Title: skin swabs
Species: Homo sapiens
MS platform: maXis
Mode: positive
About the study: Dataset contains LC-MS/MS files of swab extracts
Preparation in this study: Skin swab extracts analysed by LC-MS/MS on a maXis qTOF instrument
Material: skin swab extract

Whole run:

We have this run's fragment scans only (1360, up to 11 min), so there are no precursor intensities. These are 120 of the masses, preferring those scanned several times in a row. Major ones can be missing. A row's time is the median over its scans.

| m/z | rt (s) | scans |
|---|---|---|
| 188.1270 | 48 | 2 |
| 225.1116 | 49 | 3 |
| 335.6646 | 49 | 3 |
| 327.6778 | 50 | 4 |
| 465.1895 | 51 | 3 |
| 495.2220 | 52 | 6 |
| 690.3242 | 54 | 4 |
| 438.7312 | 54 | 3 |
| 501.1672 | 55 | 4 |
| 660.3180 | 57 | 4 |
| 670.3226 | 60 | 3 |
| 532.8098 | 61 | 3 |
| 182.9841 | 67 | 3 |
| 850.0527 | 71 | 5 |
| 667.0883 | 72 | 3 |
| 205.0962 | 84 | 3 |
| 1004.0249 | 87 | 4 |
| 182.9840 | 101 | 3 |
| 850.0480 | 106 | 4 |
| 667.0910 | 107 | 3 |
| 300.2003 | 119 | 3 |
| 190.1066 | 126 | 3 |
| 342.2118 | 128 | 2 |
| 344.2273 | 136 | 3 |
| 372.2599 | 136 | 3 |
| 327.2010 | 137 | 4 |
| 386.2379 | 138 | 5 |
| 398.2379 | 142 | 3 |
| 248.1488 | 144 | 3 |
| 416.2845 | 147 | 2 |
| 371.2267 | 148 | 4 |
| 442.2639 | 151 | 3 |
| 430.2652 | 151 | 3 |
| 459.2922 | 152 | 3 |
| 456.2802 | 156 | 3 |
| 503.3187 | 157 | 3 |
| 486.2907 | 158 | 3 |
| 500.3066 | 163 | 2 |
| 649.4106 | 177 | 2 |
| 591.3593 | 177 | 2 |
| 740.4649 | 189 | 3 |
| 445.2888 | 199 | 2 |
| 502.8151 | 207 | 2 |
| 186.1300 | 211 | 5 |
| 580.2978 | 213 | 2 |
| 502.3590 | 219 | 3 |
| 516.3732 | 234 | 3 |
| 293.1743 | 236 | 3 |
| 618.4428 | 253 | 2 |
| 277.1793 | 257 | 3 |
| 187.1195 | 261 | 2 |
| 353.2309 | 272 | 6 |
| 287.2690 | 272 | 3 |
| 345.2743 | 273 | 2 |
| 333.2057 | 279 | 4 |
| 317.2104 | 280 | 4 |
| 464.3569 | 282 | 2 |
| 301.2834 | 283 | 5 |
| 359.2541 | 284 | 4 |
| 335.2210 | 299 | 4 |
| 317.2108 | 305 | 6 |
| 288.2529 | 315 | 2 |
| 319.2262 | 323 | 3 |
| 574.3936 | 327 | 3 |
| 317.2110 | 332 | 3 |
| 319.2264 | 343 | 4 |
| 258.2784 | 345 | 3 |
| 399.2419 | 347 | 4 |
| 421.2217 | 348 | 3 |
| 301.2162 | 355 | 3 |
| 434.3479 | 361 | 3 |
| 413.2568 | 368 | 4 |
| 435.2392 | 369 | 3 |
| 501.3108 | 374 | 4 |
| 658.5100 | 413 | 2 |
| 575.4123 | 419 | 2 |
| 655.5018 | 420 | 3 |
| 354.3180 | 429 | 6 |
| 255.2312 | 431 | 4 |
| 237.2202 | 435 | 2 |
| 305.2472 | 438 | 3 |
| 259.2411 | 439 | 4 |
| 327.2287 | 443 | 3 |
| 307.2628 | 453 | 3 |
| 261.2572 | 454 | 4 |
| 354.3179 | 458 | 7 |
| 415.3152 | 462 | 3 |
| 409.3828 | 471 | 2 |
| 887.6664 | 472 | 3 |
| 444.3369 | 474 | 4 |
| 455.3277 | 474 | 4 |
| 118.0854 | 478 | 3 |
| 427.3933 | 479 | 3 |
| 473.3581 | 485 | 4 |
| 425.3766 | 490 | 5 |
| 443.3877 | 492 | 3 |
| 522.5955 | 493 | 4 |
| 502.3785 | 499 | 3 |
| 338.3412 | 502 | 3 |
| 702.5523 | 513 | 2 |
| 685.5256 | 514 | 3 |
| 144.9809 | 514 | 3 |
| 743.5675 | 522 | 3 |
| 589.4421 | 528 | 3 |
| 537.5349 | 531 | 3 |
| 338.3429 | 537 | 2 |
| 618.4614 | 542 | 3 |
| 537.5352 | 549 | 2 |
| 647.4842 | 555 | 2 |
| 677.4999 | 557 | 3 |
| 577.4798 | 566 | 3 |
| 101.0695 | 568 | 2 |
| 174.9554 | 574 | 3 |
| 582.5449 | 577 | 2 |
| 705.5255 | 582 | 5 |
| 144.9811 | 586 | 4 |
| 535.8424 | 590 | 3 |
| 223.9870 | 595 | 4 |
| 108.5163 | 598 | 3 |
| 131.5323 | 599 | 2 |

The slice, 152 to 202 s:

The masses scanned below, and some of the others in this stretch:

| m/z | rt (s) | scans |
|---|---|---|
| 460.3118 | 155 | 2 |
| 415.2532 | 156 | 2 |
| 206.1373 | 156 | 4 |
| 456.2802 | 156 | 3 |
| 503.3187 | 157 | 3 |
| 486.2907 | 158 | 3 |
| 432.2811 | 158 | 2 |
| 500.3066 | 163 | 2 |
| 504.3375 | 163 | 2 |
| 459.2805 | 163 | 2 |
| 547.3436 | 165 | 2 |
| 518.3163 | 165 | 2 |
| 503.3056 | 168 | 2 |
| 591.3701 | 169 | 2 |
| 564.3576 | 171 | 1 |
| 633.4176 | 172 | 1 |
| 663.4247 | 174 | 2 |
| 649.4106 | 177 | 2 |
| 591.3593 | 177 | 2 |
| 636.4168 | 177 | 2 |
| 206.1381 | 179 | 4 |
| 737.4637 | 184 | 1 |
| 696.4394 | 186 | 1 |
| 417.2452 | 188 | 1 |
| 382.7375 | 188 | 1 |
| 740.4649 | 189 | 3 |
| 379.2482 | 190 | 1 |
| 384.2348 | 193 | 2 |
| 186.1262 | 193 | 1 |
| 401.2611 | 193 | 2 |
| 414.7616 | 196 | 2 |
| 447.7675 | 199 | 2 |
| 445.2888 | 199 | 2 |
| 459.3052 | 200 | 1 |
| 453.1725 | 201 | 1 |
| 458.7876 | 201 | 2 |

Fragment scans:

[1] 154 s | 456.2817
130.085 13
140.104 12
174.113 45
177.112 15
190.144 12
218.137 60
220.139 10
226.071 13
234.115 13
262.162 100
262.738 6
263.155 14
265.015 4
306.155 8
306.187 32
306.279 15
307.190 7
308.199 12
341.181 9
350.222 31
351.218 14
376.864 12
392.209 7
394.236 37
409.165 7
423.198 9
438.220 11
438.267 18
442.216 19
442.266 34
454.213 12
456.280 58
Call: Composition C20H42NO10+; not identified further. This ion alone may not settle the call.
Peaks: 456.280 = precursor; 442.266 = C19H40NO10+ loss of CH2; 438.267 = C20H40NO9+ loss of H2O; 341.181 = C14H29O9+; 262.162 = C12H24NO5+; 226.071 = C10H12NO5+; 218.137 = C10H20NO4+; 190.144 = C9H20NO3+; 177.112 = C8H17O4+; 174.113 = C8H16NO3+; 130.085 = C6H12NO2+

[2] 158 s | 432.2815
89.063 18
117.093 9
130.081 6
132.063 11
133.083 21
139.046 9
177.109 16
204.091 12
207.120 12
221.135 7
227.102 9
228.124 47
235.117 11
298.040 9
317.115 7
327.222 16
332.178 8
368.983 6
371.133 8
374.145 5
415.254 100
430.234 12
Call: Neutral losses: NH3 to 415.254.

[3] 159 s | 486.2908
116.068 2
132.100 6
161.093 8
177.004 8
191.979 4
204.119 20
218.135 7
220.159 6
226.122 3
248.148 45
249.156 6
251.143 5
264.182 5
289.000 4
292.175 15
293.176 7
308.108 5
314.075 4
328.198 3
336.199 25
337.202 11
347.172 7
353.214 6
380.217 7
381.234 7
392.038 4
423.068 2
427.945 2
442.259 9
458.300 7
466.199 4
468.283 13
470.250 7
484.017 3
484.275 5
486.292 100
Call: Neutral losses: H2O to 468.283, CO to 458.300.

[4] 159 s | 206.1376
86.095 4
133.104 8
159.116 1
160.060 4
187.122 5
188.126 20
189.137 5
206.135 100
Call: Neutral losses: H2O to 188.126. Fragments with one fitting formula: 86.095 C5H12N+. Commonly read as 86.095 (leucine or isoleucine immonium), though other structures fit.

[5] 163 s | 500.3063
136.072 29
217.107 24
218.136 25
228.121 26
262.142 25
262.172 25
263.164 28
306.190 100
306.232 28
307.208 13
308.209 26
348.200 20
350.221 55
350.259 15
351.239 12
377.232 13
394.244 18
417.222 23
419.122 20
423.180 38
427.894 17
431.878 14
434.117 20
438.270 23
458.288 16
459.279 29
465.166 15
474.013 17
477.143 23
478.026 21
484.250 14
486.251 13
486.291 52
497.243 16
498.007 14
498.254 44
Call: Best ion formula, uncertain: C22H46NO11+. This ion alone may not settle the call.
Peaks: 486.291 = C21H44NO11+ loss of CH2; 459.279 = C20H43O11+ loss of C2H3N; 438.270 = C20H40NO9+ loss of C2H6O2; 394.244 = C18H36NO8+; 351.239 = C17H35O7+; 308.209 = C14H30NO6+; 307.208 = C15H31O6+; 306.190 = C14H28NO6+; 263.164 = C16H23O3+; 262.142 = C15H20NO3+; 228.121 = C11H18NO4+; 218.136 = C10H20NO4+; 217.107 = C10H17O5+

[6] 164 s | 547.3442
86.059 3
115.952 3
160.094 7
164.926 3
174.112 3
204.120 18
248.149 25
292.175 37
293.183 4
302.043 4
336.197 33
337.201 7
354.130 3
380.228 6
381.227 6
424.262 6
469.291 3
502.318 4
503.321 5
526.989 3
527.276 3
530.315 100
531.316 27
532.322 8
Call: Neutral losses: NH3 to 530.315. Ranked ion formulas (unconfirmed): C29H47N4O6+ 0.15.

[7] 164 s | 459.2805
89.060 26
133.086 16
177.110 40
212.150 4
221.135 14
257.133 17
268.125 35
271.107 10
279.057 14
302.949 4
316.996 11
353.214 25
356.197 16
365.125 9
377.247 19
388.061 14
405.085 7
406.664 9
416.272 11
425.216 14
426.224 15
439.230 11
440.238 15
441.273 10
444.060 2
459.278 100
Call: Best ion formula, uncertain: C20H43O11+. May be an in-source fragment.

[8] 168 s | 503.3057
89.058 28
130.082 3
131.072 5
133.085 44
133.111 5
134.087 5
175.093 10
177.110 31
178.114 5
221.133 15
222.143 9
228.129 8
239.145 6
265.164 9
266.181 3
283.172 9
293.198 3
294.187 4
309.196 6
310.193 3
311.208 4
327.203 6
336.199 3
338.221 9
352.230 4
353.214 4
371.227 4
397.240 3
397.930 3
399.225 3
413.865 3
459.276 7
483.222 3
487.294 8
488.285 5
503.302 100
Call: Composition C22H47O12+; not identified further.
Peaks: 503.302 = precursor; 459.276 = C20H43O11+ loss of C2H4O; 399.225 = C17H35O10+; 397.240 = C18H37O9+; 371.227 = C16H35O9+; 353.214 = C16H33O8+; 327.203 = C14H31O8+; 311.208 = C14H31O7+; 293.198 = C14H29O6+; 283.172 = C12H27O7+; 265.164 = C12H25O6+; 239.145 = C17H19O+; 221.133 = C17H17+; 177.110 = C8H17O4+; 133.085 = C6H13O3+; 131.072 = C6H11O3+; 89.058 = C4H9O2+

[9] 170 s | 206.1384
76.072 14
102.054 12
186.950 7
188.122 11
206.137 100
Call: Composition C9H20NO4+; not identified further. A better scan would help confirm this.

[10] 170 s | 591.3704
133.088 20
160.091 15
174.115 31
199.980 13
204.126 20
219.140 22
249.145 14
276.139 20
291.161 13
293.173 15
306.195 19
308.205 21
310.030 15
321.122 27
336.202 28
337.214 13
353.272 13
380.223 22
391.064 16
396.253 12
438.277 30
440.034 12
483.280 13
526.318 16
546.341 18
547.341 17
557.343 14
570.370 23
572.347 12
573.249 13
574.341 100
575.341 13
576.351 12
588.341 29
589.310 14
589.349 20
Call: Neutral losses: NH3 to 574.341.

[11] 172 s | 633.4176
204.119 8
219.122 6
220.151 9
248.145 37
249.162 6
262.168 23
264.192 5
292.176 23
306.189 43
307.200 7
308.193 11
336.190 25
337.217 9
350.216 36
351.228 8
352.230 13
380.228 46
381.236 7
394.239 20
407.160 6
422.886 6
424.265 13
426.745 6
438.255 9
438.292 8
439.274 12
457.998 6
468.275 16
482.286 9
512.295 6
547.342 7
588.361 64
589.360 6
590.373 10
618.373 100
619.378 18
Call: Best ion formula, uncertain: C28H61N2O13+. This ion alone may not settle the call.
Peaks: 590.373 = C26H56NO13+ loss of C2H5N; 589.360 = C25H53N2O13+ loss of C3H8; 588.361 = C26H54NO13+ loss of C2H7N; 352.230 = C16H34NO7+; 337.217 = C23H29O2+; 307.200 = C17H27N2O3+; 306.189 = C14H28NO6+; 292.176 = C13H26NO6+; 249.162 = C19H21+; 248.145 = C18H18N+; 220.151 = C10H22NO4+; 219.122 = C10H19O5+

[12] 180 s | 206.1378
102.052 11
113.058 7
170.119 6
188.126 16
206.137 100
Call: Composition C9H20NO4+; not identified further.
Peaks: 206.137 = precursor; 188.126 = C9H18NO3+ loss of H2O; 113.058 = C6H9O2+

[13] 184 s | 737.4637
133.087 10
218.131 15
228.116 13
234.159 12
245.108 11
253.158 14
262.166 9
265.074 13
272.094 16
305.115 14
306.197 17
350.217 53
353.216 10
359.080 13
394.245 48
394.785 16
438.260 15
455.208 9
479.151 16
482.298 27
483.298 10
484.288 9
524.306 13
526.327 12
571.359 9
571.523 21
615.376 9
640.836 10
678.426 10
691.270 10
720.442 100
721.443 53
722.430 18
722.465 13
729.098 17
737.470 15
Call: Best ion formula, uncertain: C32H69N2O16+. This ion alone may not settle the call.
Peaks: 737.470 = precursor; 720.442 = C32H66NO16+ loss of NH3; 678.426 = C30H64NO15+ loss of C2H5NO; 394.245 = C18H36NO8+; 353.216 = C16H33O8+; 350.217 = C16H32NO7+; 262.166 = C12H24NO5+; 253.158 = C18H21O+; 245.108 = C17H13N2+; 133.087 = C6H13O3+

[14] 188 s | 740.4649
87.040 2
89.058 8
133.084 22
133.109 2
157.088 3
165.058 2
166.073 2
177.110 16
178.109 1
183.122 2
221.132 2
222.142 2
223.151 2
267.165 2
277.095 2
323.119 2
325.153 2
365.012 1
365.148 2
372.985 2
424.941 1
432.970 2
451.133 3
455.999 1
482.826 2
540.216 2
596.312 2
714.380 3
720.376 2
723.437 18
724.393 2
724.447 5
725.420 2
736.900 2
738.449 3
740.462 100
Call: C32H66O17, seen as [M+NH4]+; assigned to HO-PEG16-OH, OCCOCCOCCOCCOCCOCCOCCOCCOCCOCCOCCOCCOCCOCCOCCOCCO.
Structure candidates for C32H66O17 [M+NH4]+, most likely first: HO-PEG16-OH, OCCOCCOCCOCCOCCOCCOCCOCCOCCOCCOCCOCCOCCOCCOCCOCCO: 0.98; none of these: 0.02
Peaks: 740.462 = precursor; 723.437 = C32H67O17+ loss of NH3; 596.312 = C23H50NO16+; 223.151 = C10H23O5+ from *CCOCCOCCOCCOCCO; 221.132 = C17H17+; 178.109 = C7H16NO4+; 177.110 = C8H17O4+ from *CCOCCOCCOCCO; 133.084 = C6H13O3+ from *CCOCCOCCO

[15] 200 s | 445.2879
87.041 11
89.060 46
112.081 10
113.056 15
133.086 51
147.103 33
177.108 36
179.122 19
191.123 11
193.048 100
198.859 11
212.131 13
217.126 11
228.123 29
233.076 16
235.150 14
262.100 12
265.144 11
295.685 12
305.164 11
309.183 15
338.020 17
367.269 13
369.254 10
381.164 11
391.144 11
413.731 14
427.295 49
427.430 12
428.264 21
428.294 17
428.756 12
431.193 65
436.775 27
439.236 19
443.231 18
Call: Neutral losses: NH3 to 428.264. Fragments with one fitting formula: 89.060 C4H9O2+. Commonly read as 89.060 (polyethylene glycol unit), though other structures fit.

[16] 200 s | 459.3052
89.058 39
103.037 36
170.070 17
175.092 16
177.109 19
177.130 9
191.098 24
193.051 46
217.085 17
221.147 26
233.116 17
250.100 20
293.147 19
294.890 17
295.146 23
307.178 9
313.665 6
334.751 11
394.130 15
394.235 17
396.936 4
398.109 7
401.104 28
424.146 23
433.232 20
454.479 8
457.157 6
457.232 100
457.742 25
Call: Fragments with one fitting formula: 103.037 C4H7O3+, 89.058 C4H9O2+. Commonly read as 89.058 (polyethylene glycol unit), though other structures fit.

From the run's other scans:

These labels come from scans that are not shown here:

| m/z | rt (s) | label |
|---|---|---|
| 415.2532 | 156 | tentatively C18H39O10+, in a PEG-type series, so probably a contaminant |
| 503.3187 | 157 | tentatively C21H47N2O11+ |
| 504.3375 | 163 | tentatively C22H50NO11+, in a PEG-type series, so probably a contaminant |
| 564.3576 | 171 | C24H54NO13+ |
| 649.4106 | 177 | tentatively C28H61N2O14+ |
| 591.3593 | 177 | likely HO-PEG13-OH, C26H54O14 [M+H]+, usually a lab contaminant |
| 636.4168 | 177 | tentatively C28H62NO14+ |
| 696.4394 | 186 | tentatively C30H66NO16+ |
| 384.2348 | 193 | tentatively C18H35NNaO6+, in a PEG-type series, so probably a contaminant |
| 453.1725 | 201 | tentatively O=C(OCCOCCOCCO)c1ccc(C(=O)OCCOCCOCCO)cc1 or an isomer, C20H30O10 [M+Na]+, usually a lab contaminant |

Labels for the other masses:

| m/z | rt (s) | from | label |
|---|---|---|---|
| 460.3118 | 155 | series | probably an ethoxylated polymer, in a series 44.026 Da apart in neutral mass |
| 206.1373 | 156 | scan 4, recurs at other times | unlabelled (perhaps background, or a peak's tail) |
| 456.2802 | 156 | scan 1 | probably C20H42NO10+, in a PEG-type series, so probably a contaminant |
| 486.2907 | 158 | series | probably an ethoxylated polymer, in a series 44.026 Da apart in neutral mass |
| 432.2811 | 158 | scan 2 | unlabelled |
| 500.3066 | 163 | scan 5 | tentatively C22H46NO11+, in a PEG-type series, so probably a contaminant |
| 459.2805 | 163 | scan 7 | tentatively C20H43O11+, in a PEG-type series, so probably a contaminant |
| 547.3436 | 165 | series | probably an ethoxylated polymer, in a series 44.026 Da apart in neutral mass |
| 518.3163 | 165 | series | probably an ethoxylated polymer, in a series 44.026 Da apart in neutral mass |
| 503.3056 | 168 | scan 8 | C22H47O12+, in a PEG-type series, so probably a contaminant |
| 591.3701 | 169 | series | probably an ethoxylated polymer, in a series 44.026 Da apart in neutral mass |
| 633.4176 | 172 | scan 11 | tentatively C28H61N2O13+ |
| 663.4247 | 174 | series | probably an ethoxylated polymer, in a series 44.026 Da apart in neutral mass |
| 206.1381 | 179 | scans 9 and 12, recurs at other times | probably C9H20NO4+ (perhaps background, or a peak's tail) |
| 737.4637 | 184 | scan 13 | tentatively C32H69N2O16+ |
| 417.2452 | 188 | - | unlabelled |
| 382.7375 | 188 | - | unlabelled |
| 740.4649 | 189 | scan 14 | HO-PEG16-OH, C32H66O17 [M+NH4]+, usually a lab contaminant |
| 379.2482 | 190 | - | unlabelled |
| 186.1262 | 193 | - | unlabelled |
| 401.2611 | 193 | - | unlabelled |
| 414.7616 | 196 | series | probably an ethoxylated polymer, in a series 44.026 Da apart in neutral mass |
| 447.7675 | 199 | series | probably an ethoxylated polymer, in a series 44.026 Da apart in neutral mass |
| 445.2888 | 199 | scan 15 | unlabelled |
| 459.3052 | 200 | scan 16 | unlabelled |
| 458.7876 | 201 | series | probably an ethoxylated polymer, in a series 44.026 Da apart in neutral mass |